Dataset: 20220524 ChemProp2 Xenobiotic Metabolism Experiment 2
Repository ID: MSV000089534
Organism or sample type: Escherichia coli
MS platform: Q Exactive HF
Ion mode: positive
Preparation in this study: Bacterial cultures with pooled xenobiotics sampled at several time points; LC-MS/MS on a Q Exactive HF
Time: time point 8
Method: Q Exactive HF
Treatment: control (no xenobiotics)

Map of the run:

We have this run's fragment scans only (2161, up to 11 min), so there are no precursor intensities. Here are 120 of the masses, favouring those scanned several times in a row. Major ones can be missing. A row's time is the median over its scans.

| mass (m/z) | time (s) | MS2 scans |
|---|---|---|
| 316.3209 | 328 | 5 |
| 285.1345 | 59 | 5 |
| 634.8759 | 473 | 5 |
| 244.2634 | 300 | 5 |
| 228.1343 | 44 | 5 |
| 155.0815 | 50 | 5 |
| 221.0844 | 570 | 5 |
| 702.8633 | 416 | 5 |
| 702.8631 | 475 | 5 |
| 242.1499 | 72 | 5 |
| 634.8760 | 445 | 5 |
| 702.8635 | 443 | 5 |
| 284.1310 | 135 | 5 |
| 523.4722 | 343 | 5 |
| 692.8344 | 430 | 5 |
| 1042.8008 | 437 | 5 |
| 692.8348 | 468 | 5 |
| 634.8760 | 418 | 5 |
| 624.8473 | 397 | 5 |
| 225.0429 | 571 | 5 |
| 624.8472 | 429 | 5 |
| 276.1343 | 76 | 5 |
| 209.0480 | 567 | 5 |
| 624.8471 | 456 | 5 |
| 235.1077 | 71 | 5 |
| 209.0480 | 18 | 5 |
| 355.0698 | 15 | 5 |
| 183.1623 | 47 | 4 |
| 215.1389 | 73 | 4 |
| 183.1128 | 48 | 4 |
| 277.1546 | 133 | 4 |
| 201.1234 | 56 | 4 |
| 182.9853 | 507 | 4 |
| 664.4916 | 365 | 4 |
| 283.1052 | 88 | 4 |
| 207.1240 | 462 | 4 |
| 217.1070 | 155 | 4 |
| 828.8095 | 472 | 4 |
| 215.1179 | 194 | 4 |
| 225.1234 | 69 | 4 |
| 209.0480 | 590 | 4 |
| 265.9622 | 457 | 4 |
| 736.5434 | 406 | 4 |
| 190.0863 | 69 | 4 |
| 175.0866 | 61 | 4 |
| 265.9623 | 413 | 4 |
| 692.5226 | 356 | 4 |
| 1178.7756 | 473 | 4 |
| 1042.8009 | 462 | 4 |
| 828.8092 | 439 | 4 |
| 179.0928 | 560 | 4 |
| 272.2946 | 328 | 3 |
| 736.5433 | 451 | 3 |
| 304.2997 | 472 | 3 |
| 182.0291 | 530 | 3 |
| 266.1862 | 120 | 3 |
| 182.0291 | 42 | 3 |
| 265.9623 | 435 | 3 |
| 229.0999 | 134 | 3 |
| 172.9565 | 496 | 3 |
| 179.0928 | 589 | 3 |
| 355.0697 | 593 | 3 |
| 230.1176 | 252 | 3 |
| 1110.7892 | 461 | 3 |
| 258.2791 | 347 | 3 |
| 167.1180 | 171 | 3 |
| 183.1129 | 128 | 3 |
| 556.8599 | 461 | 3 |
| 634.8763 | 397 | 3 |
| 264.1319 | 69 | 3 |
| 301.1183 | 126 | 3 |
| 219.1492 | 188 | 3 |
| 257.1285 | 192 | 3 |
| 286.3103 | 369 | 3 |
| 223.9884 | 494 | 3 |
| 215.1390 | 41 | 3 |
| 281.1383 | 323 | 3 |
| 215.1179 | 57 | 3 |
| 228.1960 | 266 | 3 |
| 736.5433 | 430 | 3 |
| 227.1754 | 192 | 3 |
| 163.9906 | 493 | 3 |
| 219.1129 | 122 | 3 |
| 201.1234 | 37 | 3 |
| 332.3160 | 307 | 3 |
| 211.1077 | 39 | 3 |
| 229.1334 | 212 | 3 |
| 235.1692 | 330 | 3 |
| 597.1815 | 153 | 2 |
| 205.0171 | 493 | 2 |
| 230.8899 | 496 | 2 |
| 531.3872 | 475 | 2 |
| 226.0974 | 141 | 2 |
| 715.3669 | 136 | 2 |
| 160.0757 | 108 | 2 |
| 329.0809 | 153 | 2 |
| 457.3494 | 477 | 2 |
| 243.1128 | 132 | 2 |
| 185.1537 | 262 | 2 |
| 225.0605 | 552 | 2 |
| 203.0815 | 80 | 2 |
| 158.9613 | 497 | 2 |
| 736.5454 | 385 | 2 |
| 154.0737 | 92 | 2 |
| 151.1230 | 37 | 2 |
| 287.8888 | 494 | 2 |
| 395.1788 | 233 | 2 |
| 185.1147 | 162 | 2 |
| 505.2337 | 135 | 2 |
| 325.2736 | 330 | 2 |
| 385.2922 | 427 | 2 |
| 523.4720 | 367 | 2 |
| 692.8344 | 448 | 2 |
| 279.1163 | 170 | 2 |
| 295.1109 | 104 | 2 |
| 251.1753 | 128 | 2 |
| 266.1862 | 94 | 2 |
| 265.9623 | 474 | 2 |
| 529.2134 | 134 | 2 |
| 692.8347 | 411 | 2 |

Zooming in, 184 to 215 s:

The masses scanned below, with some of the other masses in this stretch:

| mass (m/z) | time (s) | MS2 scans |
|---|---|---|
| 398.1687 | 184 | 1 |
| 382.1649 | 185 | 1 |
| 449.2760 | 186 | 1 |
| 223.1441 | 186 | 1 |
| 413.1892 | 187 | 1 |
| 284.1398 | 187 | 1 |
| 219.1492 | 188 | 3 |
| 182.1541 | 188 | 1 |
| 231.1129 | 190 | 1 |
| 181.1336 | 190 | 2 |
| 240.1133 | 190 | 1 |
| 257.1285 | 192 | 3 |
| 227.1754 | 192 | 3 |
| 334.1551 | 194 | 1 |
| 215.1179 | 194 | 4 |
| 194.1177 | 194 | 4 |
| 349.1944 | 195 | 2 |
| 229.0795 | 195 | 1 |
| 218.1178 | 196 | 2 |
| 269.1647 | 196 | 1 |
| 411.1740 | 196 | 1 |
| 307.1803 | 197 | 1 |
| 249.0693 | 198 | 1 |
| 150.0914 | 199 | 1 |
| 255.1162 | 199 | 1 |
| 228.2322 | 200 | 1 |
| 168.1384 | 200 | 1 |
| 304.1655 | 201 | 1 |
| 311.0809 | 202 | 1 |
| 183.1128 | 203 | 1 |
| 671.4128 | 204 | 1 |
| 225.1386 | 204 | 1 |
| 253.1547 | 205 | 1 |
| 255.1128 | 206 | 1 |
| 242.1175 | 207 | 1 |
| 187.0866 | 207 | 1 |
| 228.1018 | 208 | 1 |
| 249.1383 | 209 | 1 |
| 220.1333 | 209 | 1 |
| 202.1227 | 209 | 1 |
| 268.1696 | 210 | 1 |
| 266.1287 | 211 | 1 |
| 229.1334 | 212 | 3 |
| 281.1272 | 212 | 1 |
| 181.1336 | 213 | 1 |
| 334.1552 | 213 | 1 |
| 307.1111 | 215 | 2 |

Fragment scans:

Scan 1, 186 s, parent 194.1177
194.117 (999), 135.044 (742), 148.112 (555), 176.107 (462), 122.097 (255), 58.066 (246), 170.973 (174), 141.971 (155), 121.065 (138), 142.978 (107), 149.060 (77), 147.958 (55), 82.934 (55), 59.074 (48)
Ion C11H16NO2+, likely [M+H]+ of C11H15NO2; structure open. Estimated probability 0.91.
Fragment ions: 58.066 C3H8N+ | 121.065 C8H9O+ (C3H7NO lost) | 122.097 C8H12N+ (C3H4O2 lost) | 135.044 C8H7O2+ (C3H9N lost) | 148.112 C10H14N+ (CH2O2 lost) | 149.060 C9H9O2+ (C2H7N lost) | 176.107 C11H14NO+ (H2O lost) | 194.117 C11H16NO2+ precursor

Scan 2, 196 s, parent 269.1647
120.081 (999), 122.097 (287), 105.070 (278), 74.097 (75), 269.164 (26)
Ion C17H21N2O+, likely [M+H]+ of C17H20N2O; structure open. Estimated probability 0.99.
Fragment ions: 74.097 C4H12N+ | 105.070 C8H9+ | 120.081 C8H10N+ | 122.097 C8H12N+ | 269.164 C17H21N2O+ precursor
Candidates for C17H20N2O [M+H]+, with the chance of each: 2-amino-3-phenyl-N-(2-phenylethyl)propanamide, NC(Cc1ccccc1)C(=O)NCCc1ccccc1 (in silico): 0.14 | not listed: 0.86

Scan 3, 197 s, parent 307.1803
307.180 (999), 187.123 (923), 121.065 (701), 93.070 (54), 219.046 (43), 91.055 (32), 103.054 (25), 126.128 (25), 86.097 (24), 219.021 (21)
The ion is C20H23N2O+. Estimated probability 0.99.
Fragment ions: 93.070 C7H9+ | 121.065 C8H9O+ | 187.123 C12H15N2+ | 307.180 C20H23N2O+ precursor

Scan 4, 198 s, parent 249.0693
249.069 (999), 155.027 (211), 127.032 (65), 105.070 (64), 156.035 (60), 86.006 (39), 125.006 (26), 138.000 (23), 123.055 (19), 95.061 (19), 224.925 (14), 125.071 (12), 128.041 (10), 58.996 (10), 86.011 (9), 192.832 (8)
Ion C12H13N2O2S+, likely [M+H]+ of C12H12N2O2S; structure open. Estimated probability 0.72.
Fragment ions: 58.996 C2H3S+ | 86.006 C3H4NS+ | 95.061 C5H7N2+ | 105.070 C8H9+ | 123.055 C6H7N2O+ | 125.006 C6H5OS+ | 125.071 C6H9N2O+ | 127.032 C5H7N2S+ | 138.000 C6H4NOS+ | 155.027 C6H7N2OS+ (C6H6O lost) | 156.035 C6H8N2OS+• | 249.069 C12H13N2O2S+ precursor

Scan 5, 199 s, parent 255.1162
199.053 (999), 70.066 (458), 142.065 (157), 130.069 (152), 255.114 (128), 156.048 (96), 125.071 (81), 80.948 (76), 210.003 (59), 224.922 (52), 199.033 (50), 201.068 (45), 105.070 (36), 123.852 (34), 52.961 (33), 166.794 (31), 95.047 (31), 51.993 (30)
The ion is C12H19N2O2S+. Estimated probability 0.99.
Fragment ions: 70.066 C4H8N+ | 125.071 C6H9N2O+ | 130.069 C6H12NS+ | 142.065 C10H8N+ | 156.048 C7H10NOS+ (C5H9NO lost) | 199.053 C8H11N2O2S+ (C4H8 lost) | 255.114 C12H19N2O2S+ precursor

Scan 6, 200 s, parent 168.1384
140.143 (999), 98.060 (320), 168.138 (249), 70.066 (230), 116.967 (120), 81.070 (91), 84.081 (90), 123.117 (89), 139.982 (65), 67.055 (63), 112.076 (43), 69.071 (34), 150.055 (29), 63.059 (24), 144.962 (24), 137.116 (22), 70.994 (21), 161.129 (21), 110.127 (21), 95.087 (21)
The ion is C10H18NO+. Estimated probability 1.00.
Fragment ions: 67.055 C5H7+ | 70.066 C4H8N+ (C6H10O lost) | 81.070 C6H9+ (C4H9NO lost) | 84.081 C5H10N+ (C5H8O lost) | 98.060 C5H8NO+ (C5H10 lost) | 112.076 C6H10NO+ (C4H8 lost) | 123.117 C9H15+ (CH3NO lost) | 140.143 C9H18N+ (CO lost) | 168.138 C10H18NO+ precursor

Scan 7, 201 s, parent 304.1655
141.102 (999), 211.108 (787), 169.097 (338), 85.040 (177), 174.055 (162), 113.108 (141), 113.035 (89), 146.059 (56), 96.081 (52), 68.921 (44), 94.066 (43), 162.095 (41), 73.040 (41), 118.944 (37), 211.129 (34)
Ion C16H22N3O3+, likely [M+H]+ of C16H21N3O3; structure open. Estimated probability 0.98.
Fragment ions: 73.040 C2H5N2O+ | 85.040 C3H5N2O+ | 94.066 C6H8N+ | 96.081 C6H10N+ | 113.035 C4H5N2O2+ | 113.108 C6H13N2+ | 141.102 C7H13N2O+ | 169.097 C8H13N2O2+ | 174.055 C10H8NO2+ | 211.108 C10H15N2O3+ (C6H7N lost)
Candidates for C16H21N3O3 [M+H]+, with the chance of each: CC(C)CC1NC(=O)C(CC(=O)Nc2ccccc2)NC1=O (in silico): 0.16 | not listed: 0.84

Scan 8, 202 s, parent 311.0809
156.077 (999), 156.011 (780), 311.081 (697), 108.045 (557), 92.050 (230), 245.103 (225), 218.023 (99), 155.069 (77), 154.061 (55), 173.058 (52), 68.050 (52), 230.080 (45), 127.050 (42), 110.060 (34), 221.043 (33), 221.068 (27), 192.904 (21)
[M+H]+ of Sulfadimethoxine (C12H14N4O4S); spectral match. COc1cc(NS(=O)(=O)c2ccc(N)cc2)nc(OC)n1 The isomer Sulfadoxine (COc1ncnc(NS(=O)(=O)c2ccc(N)cc2)c1OC) fits about as well.
Fragment ions: 92.050 C6H6N+ | 108.045 C6H6NO+ | 110.060 C6H8NO+ | 127.050 C5H7N2O2+ | 154.061 C6H8N3O2+ | 156.011 C6H6NO2S+ | 156.077 C6H10N3O2+ | 218.023 C6H8N3O4S+ (C6H7N lost) | 245.103 C12H13N4O2+ (H2O2S lost) | 311.081 C12H15N4O4S+ precursor

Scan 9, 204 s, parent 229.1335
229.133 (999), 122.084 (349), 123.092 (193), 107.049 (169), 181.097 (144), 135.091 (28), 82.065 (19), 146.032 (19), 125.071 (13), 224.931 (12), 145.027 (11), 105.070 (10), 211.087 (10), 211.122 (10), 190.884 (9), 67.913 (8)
Ion C14H17N2O+, likely [M+H]+ of C14H16N2O; structure open. Estimated probability 0.89.
Fragment ions: 82.065 C5H8N+ | 107.049 C7H7O+ | 122.084 C7H10N2+• | 123.092 C7H11N2+ | 135.091 C8H11N2+ (C6H6O lost) | 229.133 C14H17N2O+ precursor
Candidates for C14H16N2O [M+H]+, with the chance of each: 2-(3,6-dimethylpyrazin-2-yl)-1-phenylethanol, Cc1cnc(C)c(CC(O)c2ccccc2)n1: 0.11 | not listed: 0.89

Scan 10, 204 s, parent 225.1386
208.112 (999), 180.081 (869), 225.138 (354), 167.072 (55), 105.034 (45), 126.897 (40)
Ion C15H17N2+, likely [M+H]+ of C15H16N2; structure open. Estimated probability 0.99. Class: Indoles and derivatives.
Fragment ions: 180.081 C13H10N+ (C2H7N lost) | 208.112 C15H14N+ (NH3 lost) | 225.138 C15H17N2+ precursor
Candidates for C15H16N2 [M+H]+, with the chance of each: 3-carbazol-9-ylpropan-1-amine, NCCCn1c2ccccc2c2ccccc21: 0.06 | 3-(9H-carbazol-1-yl)propan-1-amine, NCCCc1cccc2c1[nH]c1ccccc12 (in silico): 0.04 | 3-(9H-carbazol-2-yl)propan-1-amine, NCCCc1ccc2c(c1)[nH]c1ccccc12 (in silico): 0.03 | not listed: 0.87

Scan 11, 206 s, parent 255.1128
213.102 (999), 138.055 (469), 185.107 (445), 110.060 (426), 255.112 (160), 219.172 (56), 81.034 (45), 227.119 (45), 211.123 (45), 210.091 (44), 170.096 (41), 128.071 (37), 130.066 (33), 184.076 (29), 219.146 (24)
The ion is C15H15N2O2+. Estimated probability 0.99.
Fragment ions: 81.034 C5H5O+ | 110.060 C6H8NO+ | 138.055 C7H8NO2+ | 170.096 C12H12N+ (C3H3NO2 lost) | 185.107 C12H13N2+ (C3H2O2 lost) | 210.091 C14H12NO+ (CH3NO lost) | 211.123 C14H15N2+ (CO2 lost) | 213.102 C13H13N2O+ (C2H2O lost) | 227.119 C14H15N2O+ (CO lost) | 255.112 C15H15N2O2+ precursor
Candidates for C15H14N2O2 [M+H]+, with the chance of each: 3-[2-(1H-indol-3-yl)-2-oxoethylidene]piperidin-2-one, O=C1NCCCC1=CC(=O)c1c[nH]c2ccccc12: 0.25 | not listed: 0.75

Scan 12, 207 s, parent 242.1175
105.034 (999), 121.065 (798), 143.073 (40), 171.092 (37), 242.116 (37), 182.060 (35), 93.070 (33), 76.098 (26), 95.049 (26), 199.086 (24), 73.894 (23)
The ion is C15H16NO2+. Estimated probability 1.00. Class: Phenols.
Fragment ions: 105.034 C7H5O+ | 121.065 C8H9O+ | 242.116 C15H16NO2+ precursor

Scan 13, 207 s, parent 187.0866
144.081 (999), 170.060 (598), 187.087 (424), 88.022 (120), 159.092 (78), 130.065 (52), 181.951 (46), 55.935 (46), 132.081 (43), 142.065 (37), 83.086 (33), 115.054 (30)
Ion C11H11N2O+, likely [M+H]+ of C11H10N2O; structure open. Estimated probability 0.94.
Fragment ions: 130.065 C9H8N+ (C2H3NO lost) | 132.081 C9H10N+ (C2HNO lost) | 144.081 C10H10N+ (HNCO lost) | 159.092 C10H11N2+ (CO lost) | 170.060 C11H8NO+ (NH3 lost) | 187.087 C11H11N2O+ precursor
Candidates for C11H10N2O [M+H]+, with the chance of each: 3,9-dihydro-2H-pyrido[3,4-b]indol-1-ol, OC1=c2[nH]c3ccccc3c2=CCN1: 0.23 | 1,2,4,9-tetrahydropyrido[3,4-b]indol-3-one, O=C1Cc2c([nH]c3ccccc23)CN1: 0.03 | not listed: 0.74

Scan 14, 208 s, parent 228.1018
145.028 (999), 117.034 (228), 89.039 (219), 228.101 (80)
The ion is C14H14NO2+. Estimated probability 1.00.
Fragment ions: 89.039 C7H5+ | 117.034 C8H5O+ | 145.028 C9H5O2+ (C5H9N lost) | 228.101 C14H14NO2+ precursor
Candidates for C14H15NO3 [M+H-H2O]+, with the chance of each: 3-(3,4-dihydroxyphenyl)-N-pent-4-ynylprop-2-enamide, C#CCCCNC(=O)C=Cc1ccc(O)c(O)c1: 0.14 | not listed: 0.86

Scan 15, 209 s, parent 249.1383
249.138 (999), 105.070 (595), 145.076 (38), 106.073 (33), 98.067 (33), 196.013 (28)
The ion is C17H17N2+. Estimated probability 0.95.
Fragment ions: 105.070 C8H9+ | 145.076 C9H9N2+ | 249.138 C17H17N2+ precursor

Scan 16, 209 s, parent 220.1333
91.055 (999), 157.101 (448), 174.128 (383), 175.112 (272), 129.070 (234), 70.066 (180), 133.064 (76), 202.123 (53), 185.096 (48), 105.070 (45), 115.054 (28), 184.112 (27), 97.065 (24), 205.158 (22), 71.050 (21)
Ion C13H18NO2+, likely [M+H]+ of C13H17NO2; structure open. Estimated probability 0.91.
Fragment ions: 70.066 C4H8N+ | 91.055 C7H7+ | 105.070 C8H9+ | 129.070 C10H9+ (C3H9NO2 lost) | 133.064 C9H9O+ (C4H9NO lost) | 157.101 C12H13+ (CH5NO2 lost) | 174.128 C12H16N+ (CH2O2 lost) | 175.112 C12H15O+ (CH3NO lost) | 185.096 C13H13O+ (H2O + NH3 lost) | 202.123 C13H16NO+ (H2O lost)

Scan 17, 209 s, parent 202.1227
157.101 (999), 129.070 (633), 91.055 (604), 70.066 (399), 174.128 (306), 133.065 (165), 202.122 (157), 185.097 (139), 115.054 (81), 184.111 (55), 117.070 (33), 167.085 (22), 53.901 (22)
Elutes with scan 16, and the two masses fit one molecule, C13H17NO2, as [M+H]+ there and [M+H-H2O]+ here. The ion is then C13H16NO+.
Fragment ions: 70.066 C4H8N+ | 91.055 C7H7+ | 115.054 C9H7+ (C4H9NO lost) | 129.070 C10H9+ (C3H7NO lost) | 133.065 C9H9O+ (C4H7N lost) | 157.101 C12H13+ (CH3NO lost) | 174.128 C12H16N+ (CO lost) | 184.111 C13H14N+ (H2O lost) | 185.097 C13H13O+ (NH3 lost) | 202.122 C13H16NO+ precursor

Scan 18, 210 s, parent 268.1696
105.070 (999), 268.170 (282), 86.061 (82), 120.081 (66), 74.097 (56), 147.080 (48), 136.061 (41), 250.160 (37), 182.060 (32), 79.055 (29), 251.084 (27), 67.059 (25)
The ion is C18H22NO+. Estimated probability 0.99.
Fragment ions: 74.097 C4H12N+ | 86.061 C4H8NO+ | 105.070 C8H9+ | 120.081 C8H10N+ | 147.080 C10H11O+ | 268.170 C18H22NO+ precursor

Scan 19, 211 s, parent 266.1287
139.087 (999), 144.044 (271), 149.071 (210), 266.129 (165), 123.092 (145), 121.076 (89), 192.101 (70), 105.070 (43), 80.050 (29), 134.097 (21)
Ion C16H16N3O+, likely [M+H]+ of C16H15N3O; structure open. Estimated probability 0.97. Class: Indoles and derivatives.
Fragment ions: 105.070 C8H9+ | 121.076 C7H9N2+ | 123.092 C7H11N2+ | 139.087 C7H11N2O+ | 144.044 C9H6NO+ | 149.071 C8H9N2O+ | 266.129 C16H16N3O+ precursor

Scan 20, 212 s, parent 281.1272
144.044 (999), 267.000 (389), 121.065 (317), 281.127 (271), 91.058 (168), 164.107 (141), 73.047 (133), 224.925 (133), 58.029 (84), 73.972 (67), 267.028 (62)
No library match. No formula scored well. Small ions: 164.107 C10H14NO+, 144.044 C9H6NO+, 121.065 C8H9O+, 58.029 C2H4NO+.

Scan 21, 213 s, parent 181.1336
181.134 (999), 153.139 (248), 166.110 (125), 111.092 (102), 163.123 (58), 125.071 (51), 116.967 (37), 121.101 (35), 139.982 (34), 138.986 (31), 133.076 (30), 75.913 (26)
The ion is C10H17N2O+. Estimated probability 0.99.
Fragment ions: 111.092 C6H11N2+ (C4H6O lost) | 121.101 C9H13+ (CH4N2O lost) | 125.071 C6H9N2O+ (C4H8 lost) | 133.076 C8H9N2+ | 153.139 C9H17N2+ (CO lost) | 163.123 C10H15N2+ (H2O lost) | 166.110 C9H14N2O+• | 181.134 C10H17N2O+ precursor

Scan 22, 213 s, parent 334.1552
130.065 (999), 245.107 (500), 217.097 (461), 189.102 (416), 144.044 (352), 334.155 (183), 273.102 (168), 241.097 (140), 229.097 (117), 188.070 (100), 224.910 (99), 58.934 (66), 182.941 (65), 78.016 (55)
Ion C20H20N3O2+, likely [M+H]+ of C20H19N3O2; structure open. Estimated probability 0.96. Class: Indoles and derivatives.
Fragment ions: 130.065 C9H8N+ | 144.044 C9H6NO+ | 188.070 C11H10NO2+ | 189.102 C11H13N2O+ | 217.097 C12H13N2O2+ | 229.097 C13H13N2O2+ | 241.097 C14H13N2O2+ (C6H7N lost) | 245.107 C17H13N2+ (C3H7NO2 lost) | 273.102 C18H13N2O+ (C2H7NO lost) | 334.155 C20H20N3O2+ precursor

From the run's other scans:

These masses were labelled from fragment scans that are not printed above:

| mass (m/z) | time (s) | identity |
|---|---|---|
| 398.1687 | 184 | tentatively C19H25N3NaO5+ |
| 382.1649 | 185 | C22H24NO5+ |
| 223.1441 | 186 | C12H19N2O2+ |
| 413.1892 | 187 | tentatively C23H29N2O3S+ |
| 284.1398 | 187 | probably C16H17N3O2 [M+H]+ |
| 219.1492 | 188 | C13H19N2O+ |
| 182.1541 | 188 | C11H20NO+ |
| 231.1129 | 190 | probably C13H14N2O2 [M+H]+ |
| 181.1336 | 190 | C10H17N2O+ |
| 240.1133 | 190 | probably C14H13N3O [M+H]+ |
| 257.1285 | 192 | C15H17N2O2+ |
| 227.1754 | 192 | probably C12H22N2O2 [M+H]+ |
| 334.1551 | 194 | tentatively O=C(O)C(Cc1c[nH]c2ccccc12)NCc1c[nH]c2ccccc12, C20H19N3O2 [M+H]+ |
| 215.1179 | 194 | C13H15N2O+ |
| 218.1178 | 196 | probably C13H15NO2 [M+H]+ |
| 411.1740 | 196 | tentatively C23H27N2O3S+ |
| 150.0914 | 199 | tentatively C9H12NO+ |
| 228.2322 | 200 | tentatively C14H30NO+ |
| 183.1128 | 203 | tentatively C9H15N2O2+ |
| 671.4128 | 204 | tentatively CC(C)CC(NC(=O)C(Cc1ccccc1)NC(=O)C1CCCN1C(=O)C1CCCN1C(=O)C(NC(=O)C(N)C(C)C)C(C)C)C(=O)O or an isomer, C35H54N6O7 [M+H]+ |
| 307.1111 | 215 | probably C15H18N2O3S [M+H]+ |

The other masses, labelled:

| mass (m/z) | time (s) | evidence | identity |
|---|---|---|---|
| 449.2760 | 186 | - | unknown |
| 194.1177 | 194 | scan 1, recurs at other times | probably C11H15NO2 [M+H]+ (perhaps background, or a peak's tail) |
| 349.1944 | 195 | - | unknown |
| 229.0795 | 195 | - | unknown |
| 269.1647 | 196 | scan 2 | probably C17H20N2O [M+H]+ |
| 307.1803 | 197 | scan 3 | C20H23N2O+ |
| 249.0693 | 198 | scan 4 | probably C12H12N2O2S [M+H]+ |
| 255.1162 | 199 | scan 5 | C12H19N2O2S+ |
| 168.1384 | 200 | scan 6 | C10H18NO+ |
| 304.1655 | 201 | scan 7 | probably C16H21N3O3 [M+H]+ |
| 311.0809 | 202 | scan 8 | putatively Sulfadimethoxine or an isomer, C12H14N4O4S [M+H]+, often an added standard |
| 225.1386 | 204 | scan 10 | probably C15H16N2 [M+H]+ |
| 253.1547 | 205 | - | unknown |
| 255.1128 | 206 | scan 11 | C15H15N2O2+ |
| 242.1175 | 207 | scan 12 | C15H16NO2+ |
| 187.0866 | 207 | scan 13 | probably C11H10N2O [M+H]+ |
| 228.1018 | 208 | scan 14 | C14H14NO2+ |
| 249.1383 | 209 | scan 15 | C17H17N2+ |
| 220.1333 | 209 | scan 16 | probably C13H17NO2 [M+H]+ |
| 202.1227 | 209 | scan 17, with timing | probably [M+H-H2O]+ of the molecule that gives 220.1333 (C13H17NO2) |
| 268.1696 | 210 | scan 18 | C18H22NO+ |
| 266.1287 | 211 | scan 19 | probably C16H15N3O [M+H]+ |
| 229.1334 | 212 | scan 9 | probably C14H16N2O [M+H]+ |
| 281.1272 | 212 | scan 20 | unknown |
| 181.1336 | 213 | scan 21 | C10H17N2O+ |
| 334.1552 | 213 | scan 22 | probably C20H19N3O2 [M+H]+ |

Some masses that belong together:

- At 209 s, 2 masses probably come from one molecule, C13H17NO2: 220.1333 [M+H]+ and 202.1227 [M+H-H2O]+.